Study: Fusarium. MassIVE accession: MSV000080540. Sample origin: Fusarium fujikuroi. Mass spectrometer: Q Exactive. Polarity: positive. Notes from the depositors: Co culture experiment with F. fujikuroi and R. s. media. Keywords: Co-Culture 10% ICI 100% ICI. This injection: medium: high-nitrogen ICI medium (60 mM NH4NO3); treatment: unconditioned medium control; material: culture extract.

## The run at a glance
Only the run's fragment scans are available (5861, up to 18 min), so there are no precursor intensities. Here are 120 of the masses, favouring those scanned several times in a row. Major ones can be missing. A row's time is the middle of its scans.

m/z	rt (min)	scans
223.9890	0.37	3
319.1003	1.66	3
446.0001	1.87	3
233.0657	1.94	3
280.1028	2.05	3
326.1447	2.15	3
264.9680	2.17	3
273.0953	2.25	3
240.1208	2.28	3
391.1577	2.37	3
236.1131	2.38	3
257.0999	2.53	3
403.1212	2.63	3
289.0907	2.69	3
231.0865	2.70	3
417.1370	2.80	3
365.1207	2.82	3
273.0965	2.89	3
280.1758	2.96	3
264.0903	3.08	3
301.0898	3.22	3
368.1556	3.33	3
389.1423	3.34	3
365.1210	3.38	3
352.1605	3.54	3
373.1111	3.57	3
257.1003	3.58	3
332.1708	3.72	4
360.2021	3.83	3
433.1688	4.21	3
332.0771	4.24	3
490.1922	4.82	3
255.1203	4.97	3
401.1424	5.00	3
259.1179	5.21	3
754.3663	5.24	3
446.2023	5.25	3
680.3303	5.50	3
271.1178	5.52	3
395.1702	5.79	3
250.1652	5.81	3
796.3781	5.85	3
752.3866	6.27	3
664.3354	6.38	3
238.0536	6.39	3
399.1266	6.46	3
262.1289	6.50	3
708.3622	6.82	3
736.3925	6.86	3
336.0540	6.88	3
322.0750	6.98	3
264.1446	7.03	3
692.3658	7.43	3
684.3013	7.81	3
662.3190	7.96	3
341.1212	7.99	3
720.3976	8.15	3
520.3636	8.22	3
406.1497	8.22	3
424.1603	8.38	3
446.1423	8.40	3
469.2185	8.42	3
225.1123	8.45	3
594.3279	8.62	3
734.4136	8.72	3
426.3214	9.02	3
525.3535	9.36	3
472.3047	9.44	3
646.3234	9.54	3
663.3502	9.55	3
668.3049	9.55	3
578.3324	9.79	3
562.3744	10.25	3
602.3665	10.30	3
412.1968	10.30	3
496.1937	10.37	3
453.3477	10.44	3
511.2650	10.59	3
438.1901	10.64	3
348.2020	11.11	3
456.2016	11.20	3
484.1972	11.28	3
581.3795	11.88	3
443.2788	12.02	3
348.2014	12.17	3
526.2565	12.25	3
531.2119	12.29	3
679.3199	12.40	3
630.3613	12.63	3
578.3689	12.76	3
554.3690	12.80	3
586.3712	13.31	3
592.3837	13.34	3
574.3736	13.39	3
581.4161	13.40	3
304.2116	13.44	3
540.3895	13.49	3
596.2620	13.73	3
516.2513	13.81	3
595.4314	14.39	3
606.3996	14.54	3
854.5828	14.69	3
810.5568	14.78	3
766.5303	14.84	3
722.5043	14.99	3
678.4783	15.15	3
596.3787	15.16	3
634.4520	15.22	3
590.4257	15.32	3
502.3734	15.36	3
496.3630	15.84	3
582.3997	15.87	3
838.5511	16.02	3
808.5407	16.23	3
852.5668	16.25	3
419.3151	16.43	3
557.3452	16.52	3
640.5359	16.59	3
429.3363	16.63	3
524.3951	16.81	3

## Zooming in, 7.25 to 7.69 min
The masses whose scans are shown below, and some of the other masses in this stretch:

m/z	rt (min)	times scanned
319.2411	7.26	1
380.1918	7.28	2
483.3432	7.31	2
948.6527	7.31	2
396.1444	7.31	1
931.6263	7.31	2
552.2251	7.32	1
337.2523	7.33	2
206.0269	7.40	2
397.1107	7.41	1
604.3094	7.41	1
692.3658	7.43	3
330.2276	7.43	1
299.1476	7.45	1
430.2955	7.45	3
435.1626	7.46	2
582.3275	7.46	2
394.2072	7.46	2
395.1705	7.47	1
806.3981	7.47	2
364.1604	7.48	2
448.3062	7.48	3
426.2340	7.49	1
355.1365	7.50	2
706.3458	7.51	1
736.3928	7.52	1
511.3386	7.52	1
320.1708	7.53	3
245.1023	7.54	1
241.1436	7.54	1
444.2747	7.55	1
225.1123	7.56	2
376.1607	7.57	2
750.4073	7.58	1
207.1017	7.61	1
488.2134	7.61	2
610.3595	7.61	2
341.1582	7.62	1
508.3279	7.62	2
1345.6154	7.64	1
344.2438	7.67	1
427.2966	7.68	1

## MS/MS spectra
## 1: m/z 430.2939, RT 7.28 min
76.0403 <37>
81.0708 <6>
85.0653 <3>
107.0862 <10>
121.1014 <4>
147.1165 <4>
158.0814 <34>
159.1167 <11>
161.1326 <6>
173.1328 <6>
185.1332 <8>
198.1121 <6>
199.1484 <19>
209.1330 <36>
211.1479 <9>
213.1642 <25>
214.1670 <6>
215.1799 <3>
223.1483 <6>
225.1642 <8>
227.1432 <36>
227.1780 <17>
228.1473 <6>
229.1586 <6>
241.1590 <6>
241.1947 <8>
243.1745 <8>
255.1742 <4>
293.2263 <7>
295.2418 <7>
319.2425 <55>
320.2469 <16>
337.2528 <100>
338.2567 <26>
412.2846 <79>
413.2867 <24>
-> The ion is C26H40NO4+. Confidence 1.00. Likely class: Steroids and steroid derivatives.
Peak formulas, by exact mass:
- 76.0403 C2H6NO2+
- 81.0708 C6H9+
- 107.0862 C8H11+
- 158.0814 C7H12NO3+
- 159.1167 C12H15+
- 161.1326 C12H17+
- 173.1328 C13H17+
- 185.1332 C14H17+
- 198.1121 C10H16NO3+
- 199.1484 C15H19+
- 209.1330 C16H17+
- 211.1479 C16H19+
- 213.1642 C16H21+
- 223.1483 C17H19+
- 225.1642 C17H21+
- 227.1432 C16H19O+
- 229.1586 C16H21O+
- 241.1590 C17H21O+
- 241.1947 C18H25+
- 243.1745 C17H23O+
- 293.2263 C22H29+
- 295.2418 C22H31+
- 319.2425 C24H31+
- 337.2528 C24H33O+
- 412.2846 C26H38NO3+

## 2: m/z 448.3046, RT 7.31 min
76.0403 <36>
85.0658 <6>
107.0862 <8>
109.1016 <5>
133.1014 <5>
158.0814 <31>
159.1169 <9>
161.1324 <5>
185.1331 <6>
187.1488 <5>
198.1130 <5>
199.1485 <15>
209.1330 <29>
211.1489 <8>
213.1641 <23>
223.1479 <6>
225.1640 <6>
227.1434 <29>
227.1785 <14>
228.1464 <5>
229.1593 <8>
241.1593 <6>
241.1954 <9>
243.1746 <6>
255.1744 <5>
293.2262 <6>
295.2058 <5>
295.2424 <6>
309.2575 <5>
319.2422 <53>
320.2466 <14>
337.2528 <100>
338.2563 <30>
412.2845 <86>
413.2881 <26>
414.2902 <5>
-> [M+H-H2O]+, C26H43NO6, CC(CCC(=O)NCC(=O)O)C1CCC2C3C(O)CC4CC(O)CCC4(C)C3CC(O)C12C, glycocholic acid [level 2]. Compound class: Lipids and lipid-like molecules > Steroids and steroid derivatives.
Peak formulas, by exact mass:
- 76.0403 C2H6NO2+
- 85.0658 C5H9O+
- 107.0862 C8H11+
- 109.1016 C8H13+
- 133.1014 C10H13+
- 158.0814 C7H12NO3+ from *C(C)CCC(=O)NCC(=O)O
- 159.1169 C12H15+
- 161.1324 C12H17+
- 185.1331 C14H17+
- 187.1488 C14H19+
- 198.1130 C10H16NO3+
- 199.1485 C15H19+
- 209.1330 C16H17+
- 211.1489 C16H19+
- 213.1641 C16H21+
- 223.1479 C17H19+
- 225.1640 C17H21+
- 227.1434 C16H19O+
- 229.1593 C16H21O+
- 241.1593 C17H21O+
- 241.1954 C18H25+
- 295.2424 C22H31+
- 309.2575 C23H33+
- 319.2422 C24H31+
- 337.2528 C24H33O+
- 412.2845 C26H38NO3+

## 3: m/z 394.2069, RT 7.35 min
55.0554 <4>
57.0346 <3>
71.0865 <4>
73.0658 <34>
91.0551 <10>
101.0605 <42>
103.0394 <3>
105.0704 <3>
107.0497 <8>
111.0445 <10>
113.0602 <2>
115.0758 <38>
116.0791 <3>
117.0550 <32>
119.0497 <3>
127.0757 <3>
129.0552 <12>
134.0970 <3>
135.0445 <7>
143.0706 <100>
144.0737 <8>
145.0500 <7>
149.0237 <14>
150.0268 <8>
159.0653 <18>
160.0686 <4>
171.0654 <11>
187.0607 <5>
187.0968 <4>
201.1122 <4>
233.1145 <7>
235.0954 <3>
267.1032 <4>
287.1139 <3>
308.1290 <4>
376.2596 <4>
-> Ion formula probably C17H32NO9+. Confidence 0.64.
Peak formulas, by exact mass:
- 73.0658 C4H9O+
- 91.0551 C7H7+
- 101.0605 C5H9O2+
- 107.0497 C7H7O+
- 111.0445 C6H7O2+
- 115.0758 C6H11O2+
- 117.0550 C5H9O3+
- 129.0552 C6H9O3+
- 135.0445 C8H7O2+
- 145.0500 C6H9O4+
- 149.0237 C8H5O3+
- 159.0653 C7H11O4+
- 171.0654 C8H11O4+
- 187.0607 C8H11O5+

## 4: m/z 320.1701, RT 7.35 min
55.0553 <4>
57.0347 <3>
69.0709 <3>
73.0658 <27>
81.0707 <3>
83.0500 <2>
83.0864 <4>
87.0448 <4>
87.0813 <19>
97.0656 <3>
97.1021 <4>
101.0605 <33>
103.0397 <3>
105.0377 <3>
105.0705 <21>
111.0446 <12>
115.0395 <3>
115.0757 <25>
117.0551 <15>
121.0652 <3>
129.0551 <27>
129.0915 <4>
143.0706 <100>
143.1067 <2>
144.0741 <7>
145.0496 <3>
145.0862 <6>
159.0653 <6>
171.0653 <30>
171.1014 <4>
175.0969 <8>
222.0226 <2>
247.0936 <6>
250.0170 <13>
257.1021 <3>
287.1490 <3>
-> C14H26NO7+; most likely C14H22O7 as [M+NH4]+. No structure assigned. Confidence 0.94.
Peak formulas, by exact mass:
- 73.0658 C4H9O+
- 83.0864 C6H11+
- 87.0448 C4H7O2+
- 87.0813 C5H11O+
- 101.0605 C5H9O2+
- 105.0705 C8H9+
- 111.0446 C6H7O2+
- 115.0757 C6H11O2+
- 117.0551 C5H9O3+
- 129.0551 C6H9O3+
- 129.0915 C7H13O2+
- 145.0862 C7H13O3+
- 159.0653 C7H11O4+
- 171.0653 C8H11O4+
- 171.1014 C9H15O3+
- 175.0969 C8H15O4+

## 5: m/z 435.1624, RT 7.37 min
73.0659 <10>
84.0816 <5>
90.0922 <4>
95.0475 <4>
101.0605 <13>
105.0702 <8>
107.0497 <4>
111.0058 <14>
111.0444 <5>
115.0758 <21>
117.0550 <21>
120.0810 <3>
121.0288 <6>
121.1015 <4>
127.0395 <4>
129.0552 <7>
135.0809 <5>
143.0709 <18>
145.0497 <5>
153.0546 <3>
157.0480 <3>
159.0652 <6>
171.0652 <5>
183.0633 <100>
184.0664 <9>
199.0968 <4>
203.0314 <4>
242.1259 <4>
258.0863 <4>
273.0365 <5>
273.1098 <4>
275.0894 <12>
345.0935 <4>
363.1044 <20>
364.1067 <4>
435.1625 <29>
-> Tentative formulas, best first: C20H28NaO9+ 0.31. Low-mass fragments fit 129.0552 C6H9O3+, 117.0550 C5H9O3+, 115.0758 C6H11O2+, 111.0444 C6H7O2+, 105.0702 C8H9+, 101.0605 C5H9O2+, 84.0816 C5H10N+.

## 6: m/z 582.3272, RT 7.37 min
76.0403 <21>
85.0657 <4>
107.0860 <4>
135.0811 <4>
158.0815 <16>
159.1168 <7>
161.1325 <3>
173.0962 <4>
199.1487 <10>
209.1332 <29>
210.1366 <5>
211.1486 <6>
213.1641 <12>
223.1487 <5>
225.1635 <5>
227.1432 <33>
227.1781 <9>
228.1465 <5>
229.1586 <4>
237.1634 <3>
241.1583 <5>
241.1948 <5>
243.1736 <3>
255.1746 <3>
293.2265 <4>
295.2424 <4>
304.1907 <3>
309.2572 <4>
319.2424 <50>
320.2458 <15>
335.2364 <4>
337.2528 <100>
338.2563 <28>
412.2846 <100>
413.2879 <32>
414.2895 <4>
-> Ion formula probably C30H48NO10+. This ion alone may not settle the call. Confidence 0.69.
Peak formulas, by exact mass:
- 76.0403 C2H6NO2+
- 85.0657 C5H9O+
- 107.0860 C8H11+
- 158.0815 C7H12NO3+
- 159.1168 C12H15+
- 199.1487 C15H19+
- 209.1332 C16H17+
- 211.1486 C16H19+
- 213.1641 C16H21+
- 223.1487 C17H19+
- 225.1635 C17H21+
- 227.1432 C16H19O+
- 229.1586 C16H21O+
- 241.1583 C17H21O+
- 241.1948 C18H25+
- 295.2424 C22H31+
- 319.2424 C24H31+
- 337.2528 C24H33O+
- 412.2846 C26H38NO3+

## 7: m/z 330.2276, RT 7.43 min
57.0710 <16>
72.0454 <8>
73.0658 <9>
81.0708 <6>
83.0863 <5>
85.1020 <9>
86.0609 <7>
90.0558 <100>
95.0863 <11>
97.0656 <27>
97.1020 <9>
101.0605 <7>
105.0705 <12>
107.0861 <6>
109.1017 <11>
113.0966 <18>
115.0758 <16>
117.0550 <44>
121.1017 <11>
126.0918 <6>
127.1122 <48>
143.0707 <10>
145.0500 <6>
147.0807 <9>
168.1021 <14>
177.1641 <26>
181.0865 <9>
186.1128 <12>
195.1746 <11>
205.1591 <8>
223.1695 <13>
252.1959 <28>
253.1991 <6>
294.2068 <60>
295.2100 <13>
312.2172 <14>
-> C17H32NO5+; most likely C17H31NO5 as [M+H]+. No structure assigned. Confidence 0.98.
Peak formulas, by exact mass:
- 57.0710 C4H9+
- 72.0454 C3H6NO+
- 73.0658 C4H9O+
- 81.0708 C6H9+
- 83.0863 C6H11+
- 85.1020 C6H13+
- 86.0609 C4H8NO+
- 90.0558 C3H8NO2+
- 95.0863 C7H11+
- 97.0656 C6H9O+
- 97.1020 C7H13+
- 101.0605 C5H9O2+
- 105.0705 C8H9+
- 107.0861 C8H11+
- 109.1017 C8H13+
- 113.0966 C7H13O+
- 115.0758 C6H11O2+
- 117.0550 C5H9O3+
- 121.1017 C9H13+
- 126.0918 C7H12NO+
- 127.1122 C8H15O+
- 145.0500 C6H9O4+
- 147.0807 C10H11O+
- 168.1021 C9H14NO2+
- 177.1641 C13H21+
- 181.0865 C10H13O3+
- 186.1128 C9H16NO3+
- 195.1746 C13H23O+
- 205.1591 C14H21O+
- 223.1695 C14H23O2+
- 252.1959 C15H26NO2+
- 294.2068 C17H28NO3+
- 312.2172 C17H30NO4+

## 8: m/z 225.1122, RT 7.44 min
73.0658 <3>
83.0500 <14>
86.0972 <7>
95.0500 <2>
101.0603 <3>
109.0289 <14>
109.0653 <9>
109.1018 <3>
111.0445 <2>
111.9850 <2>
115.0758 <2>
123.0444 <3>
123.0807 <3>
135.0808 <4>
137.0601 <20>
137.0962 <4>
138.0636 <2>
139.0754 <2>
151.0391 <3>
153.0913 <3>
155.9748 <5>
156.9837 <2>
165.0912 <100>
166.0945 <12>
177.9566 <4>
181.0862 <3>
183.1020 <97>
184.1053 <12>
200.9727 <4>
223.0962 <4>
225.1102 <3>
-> C12H17O4+; most likely C12H16O4 as [M+H]+. No structure assigned. Confidence 0.99.
Peak formulas, by exact mass:
- 83.0500 C5H7O+
- 109.0289 C6H5O2+
- 109.0653 C7H9O+
- 137.0601 C8H9O2+
- 165.0912 C10H13O2+
- 183.1020 C10H15O3+
- 225.1102 C12H17O4+ (precursor)

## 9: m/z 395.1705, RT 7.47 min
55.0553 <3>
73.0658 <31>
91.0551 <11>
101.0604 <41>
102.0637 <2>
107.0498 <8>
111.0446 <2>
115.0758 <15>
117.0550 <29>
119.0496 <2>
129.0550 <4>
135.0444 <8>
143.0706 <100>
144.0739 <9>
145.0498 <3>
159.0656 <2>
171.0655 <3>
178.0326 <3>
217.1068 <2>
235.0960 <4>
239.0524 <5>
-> Tentative formulas, best first: C20H27O8+ 0.59; C21H23N4O4+ 0.18. If right, neutral C20H26O8, [M+H]+. Assuming C20H27O8+: peaks explained: 235.0960 C13H15O4+, 135.0444 C8H7O2+, 129.0550 C6H9O3+, 117.0550 C5H9O3+, 115.0758 C6H11O2+, 107.0498 C7H7O+, 101.0604 C5H9O2+, 91.0551 C7H7+, 73.0658 C4H9O+.

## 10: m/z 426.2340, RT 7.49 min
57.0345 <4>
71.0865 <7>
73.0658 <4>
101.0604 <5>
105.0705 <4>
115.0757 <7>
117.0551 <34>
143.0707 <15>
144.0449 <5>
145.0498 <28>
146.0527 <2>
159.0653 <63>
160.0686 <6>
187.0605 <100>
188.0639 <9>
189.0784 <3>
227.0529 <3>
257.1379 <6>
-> Low-mass fragments fit 117.0551 C5H9O3+, 115.0757 C6H11O2+, 101.0604 C5H9O2+, 71.0865 C5H11+.

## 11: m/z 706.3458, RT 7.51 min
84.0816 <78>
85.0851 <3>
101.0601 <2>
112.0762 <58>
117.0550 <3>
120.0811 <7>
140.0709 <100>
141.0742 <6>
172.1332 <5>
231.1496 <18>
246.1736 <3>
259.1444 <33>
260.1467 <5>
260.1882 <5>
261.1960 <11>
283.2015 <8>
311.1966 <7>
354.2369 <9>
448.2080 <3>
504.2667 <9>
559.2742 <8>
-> Ion C43H49FN3O3S+; neutral C43H48FN3O3S, RDBE 21; structure open.
Peak formulas, by exact mass:
- 84.0816 C5H10N+
- 112.0762 C6H10NO+
- 120.0811 C8H10N+
- 140.0709 C7H10NO2+
- 172.1332 C9H18NO2+
- 231.1496 C14H19N2O+
- 259.1444 C15H19N2O2+
- 261.1960 C16H25N2O+
- 283.2015 C15H27N2O3+
- 311.1966 C17H28FN2S+
- 354.2369 C19H33FN3S+

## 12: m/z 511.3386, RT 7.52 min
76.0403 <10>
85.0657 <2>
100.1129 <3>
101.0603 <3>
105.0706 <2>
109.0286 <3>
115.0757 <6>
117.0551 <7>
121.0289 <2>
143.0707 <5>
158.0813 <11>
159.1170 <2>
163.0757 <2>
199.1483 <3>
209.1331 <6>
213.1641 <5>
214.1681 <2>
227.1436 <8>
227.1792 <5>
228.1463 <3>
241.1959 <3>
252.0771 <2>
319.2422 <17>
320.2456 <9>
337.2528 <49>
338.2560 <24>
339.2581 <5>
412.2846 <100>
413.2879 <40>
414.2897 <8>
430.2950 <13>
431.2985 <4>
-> Ion formula probably C27H47N2O7+. Confidence 0.59.
Peak formulas, by exact mass:
- 76.0403 C2H6NO2+
- 115.0757 C6H11O2+
- 117.0551 C5H9O3+
- 158.0813 C7H12NO3+
- 209.1331 C16H17+
- 213.1641 C16H21+
- 227.1436 C16H19O+
- 227.1792 C17H23+
- 319.2422 C24H31+
- 320.2456 C16H34NO5+
- 337.2528 C24H33O+
- 412.2846 C26H38NO3+
- 430.2950 C26H40NO4+

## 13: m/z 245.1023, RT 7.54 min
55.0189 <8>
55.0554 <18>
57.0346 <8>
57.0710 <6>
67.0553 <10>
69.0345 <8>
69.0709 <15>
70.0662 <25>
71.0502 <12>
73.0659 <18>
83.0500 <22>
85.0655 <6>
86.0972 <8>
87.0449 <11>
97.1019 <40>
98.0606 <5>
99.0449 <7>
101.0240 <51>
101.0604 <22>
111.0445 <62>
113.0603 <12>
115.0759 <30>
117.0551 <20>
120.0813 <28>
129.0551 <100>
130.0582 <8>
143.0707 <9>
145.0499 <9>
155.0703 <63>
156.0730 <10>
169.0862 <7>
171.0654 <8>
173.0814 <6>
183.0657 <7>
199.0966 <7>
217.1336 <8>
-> Precursor loses C5H8O4 to 113.0603, C6H10O5 to 83.0500, C6H8O6 to 69.0709. Low-mass fragments fit 129.0551 C6H9O3+, 120.0813 C8H10N+, 117.0551 C5H9O3+, 115.0759 C6H11O2+, 113.0603 C6H9O2+, 111.0445 C6H7O2+, 101.0604 C5H9O2+, 101.0240 C4H5O3+, 99.0449 C5H7O2+, 98.0606 C5H8NO+, 97.1019 C7H13+, 87.0449 C4H7O2+, 86.0972 C5H12N+, 85.0655 C5H9O+, 83.0500 C5H7O+. Possible markers: 120.0813 (phenylalanine immonium).

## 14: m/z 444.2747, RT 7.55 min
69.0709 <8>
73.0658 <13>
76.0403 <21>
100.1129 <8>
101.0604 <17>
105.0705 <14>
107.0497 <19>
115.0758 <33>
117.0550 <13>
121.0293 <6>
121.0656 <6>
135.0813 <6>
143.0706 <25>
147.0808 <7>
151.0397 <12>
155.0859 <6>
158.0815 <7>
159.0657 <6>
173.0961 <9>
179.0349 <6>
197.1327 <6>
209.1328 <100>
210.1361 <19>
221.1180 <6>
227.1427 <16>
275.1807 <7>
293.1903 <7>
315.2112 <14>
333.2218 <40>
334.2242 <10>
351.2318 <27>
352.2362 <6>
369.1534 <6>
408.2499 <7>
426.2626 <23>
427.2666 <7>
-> Ion formula probably C26H38NO5+. Confidence 0.77. Likely class: Steroids and steroid derivatives.
Peak formulas, by exact mass:
- 69.0709 C5H9+
- 73.0658 C4H9O+
- 76.0403 C2H6NO2+
- 100.1129 C6H14N+
- 101.0604 C5H9O2+
- 105.0705 C8H9+
- 107.0497 C7H7O+
- 115.0758 C6H11O2+
- 117.0550 C5H9O3+
- 121.0293 C7H5O2+
- 121.0656 C8H9O+
- 135.0813 C9H11O+
- 147.0808 C10H11O+
- 151.0397 C8H7O3+
- 155.0859 C12H11+
- 158.0815 C7H12NO3+
- 159.0657 C7H11O4+
- 173.0961 C12H13O+
- 179.0349 C9H7O4+
- 197.1327 C15H17+
- 209.1328 C16H17+
- 221.1180 C13H17O3+
- 227.1427 C16H19O+
- 293.1903 C21H25O+
- 315.2112 C24H27+
- 333.2218 C24H29O+
- 351.2318 C24H31O2+

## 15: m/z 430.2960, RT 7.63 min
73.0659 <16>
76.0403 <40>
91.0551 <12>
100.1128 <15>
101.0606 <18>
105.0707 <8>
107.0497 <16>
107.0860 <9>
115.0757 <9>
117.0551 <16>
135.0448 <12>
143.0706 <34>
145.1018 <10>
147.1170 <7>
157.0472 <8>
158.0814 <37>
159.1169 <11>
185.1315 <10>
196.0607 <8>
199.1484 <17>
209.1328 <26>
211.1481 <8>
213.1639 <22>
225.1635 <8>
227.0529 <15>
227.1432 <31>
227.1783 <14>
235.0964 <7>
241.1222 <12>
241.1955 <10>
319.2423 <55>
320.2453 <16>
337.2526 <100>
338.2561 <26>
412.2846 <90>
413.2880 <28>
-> The ion is C26H40NO4+. Confidence 1.00.
Peak formulas, by exact mass:
- 73.0659 C4H9O+
- 76.0403 C2H6NO2+
- 91.0551 C7H7+
- 100.1128 C6H14N+
- 101.0606 C5H9O2+
- 105.0707 C8H9+
- 107.0497 C7H7O+
- 107.0860 C8H11+
- 115.0757 C6H11O2+
- 117.0551 C5H9O3+
- 135.0448 C8H7O2+
- 145.1018 C11H13+
- 147.1170 C11H15+
- 158.0814 C7H12NO3+
- 159.1169 C12H15+
- 196.0607 C9H10NO4+
- 199.1484 C15H19+
- 209.1328 C16H17+
- 211.1481 C16H19+
- 213.1639 C16H21+
- 225.1635 C17H21+
- 227.1432 C16H19O+
- 235.0964 C13H15O4+
- 241.1222 C16H17O2+
- 241.1955 C18H25+
- 319.2423 C24H31+
- 337.2526 C24H33O+
- 412.2846 C26H38NO3+

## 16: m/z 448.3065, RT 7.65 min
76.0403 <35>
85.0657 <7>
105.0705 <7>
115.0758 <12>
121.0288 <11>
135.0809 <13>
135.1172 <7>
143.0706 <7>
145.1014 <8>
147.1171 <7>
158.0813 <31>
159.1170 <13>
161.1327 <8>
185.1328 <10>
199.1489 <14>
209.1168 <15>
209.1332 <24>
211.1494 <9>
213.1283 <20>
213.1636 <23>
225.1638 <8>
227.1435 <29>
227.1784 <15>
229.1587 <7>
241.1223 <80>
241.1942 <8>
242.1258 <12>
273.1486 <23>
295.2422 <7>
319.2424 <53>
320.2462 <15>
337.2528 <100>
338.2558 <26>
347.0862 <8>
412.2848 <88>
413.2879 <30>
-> The ion is C26H42NO5+. Confidence 1.00. Likely class: Steroids and steroid derivatives.
Peak formulas, by exact mass:
- 76.0403 C2H6NO2+
- 85.0657 C5H9O+
- 105.0705 C8H9+
- 115.0758 C6H11O2+
- 121.0288 C7H5O2+
- 135.0809 C9H11O+
- 135.1172 C10H15+
- 145.1014 C11H13+
- 147.1171 C11H15+
- 158.0813 C7H12NO3+
- 159.1170 C12H15+
- 161.1327 C12H17+
- 185.1328 C14H17+
- 199.1489 C15H19+
- 209.1168 C12H17O3+
- 209.1332 C16H17+
- 211.1494 C16H19+
- 213.1283 C15H17O+
- 213.1636 C16H21+
- 225.1638 C17H21+
- 227.1435 C16H19O+
- 229.1587 C16H21O+
- 241.1223 C16H17O2+
- 273.1486 C17H21O3+
- 295.2422 C22H31+
- 319.2424 C24H31+
- 337.2528 C24H33O+
- 412.2848 C26H38NO3+

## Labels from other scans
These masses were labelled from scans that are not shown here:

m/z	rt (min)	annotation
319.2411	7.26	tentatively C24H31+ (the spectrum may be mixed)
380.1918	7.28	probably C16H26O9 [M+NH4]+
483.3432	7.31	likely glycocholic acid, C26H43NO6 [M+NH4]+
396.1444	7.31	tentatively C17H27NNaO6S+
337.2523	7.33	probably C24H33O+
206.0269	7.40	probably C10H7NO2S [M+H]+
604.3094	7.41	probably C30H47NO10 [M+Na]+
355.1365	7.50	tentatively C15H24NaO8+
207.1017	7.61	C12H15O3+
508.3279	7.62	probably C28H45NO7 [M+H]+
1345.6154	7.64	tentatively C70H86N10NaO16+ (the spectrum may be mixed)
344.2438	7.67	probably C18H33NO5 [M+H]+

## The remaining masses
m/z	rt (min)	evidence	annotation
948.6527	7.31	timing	probably [2M+NH4]+ of the molecule that gives 483.3432 (likely glycocholic acid)
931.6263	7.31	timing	probably [2M+H]+ of the molecule that gives 483.3432 (likely glycocholic acid)
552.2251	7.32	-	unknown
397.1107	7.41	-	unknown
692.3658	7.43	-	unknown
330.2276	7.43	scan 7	probably C17H31NO5 [M+H]+
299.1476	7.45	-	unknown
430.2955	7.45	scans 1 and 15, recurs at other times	C26H40NO4+ (perhaps background, or a peak's tail)
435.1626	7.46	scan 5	unknown
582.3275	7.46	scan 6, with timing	probably [M+H]+ of the molecule that gives 604.3094 (C30H47NO10)
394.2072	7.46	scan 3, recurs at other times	tentatively C17H32NO9+ (perhaps background, or a peak's tail)
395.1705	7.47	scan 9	unknown
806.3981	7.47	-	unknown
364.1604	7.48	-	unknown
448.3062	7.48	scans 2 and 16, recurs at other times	putatively glycocholic acid, C26H43NO6 [M+H-H2O]+ (perhaps background, or a peak's tail)
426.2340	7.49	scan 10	unknown
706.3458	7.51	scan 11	C43H49FN3O3S+
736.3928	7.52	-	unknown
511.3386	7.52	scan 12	tentatively C27H47N2O7+
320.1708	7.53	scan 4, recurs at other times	probably C14H22O7 [M+NH4]+ (perhaps background, or a peak's tail)
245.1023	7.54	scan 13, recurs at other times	unknown (perhaps background, or a peak's tail)
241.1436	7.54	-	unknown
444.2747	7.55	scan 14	tentatively C26H38NO5+
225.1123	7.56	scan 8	probably C12H16O4 [M+H]+
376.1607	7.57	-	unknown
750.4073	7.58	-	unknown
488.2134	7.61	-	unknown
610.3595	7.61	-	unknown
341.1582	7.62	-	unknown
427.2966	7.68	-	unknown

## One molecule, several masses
- At 7.31 min, 3 masses probably come from one molecule, likely glycocholic acid (C26H43NO6): 483.3432 [M+NH4]+, 931.6263 [2M+H]+ and 948.6527 [2M+NH4]+.
- At 7.41 min, 2 masses probably come from one molecule, C30H47NO10: 604.3094 [M+Na]+ and 582.3275 [M+H]+.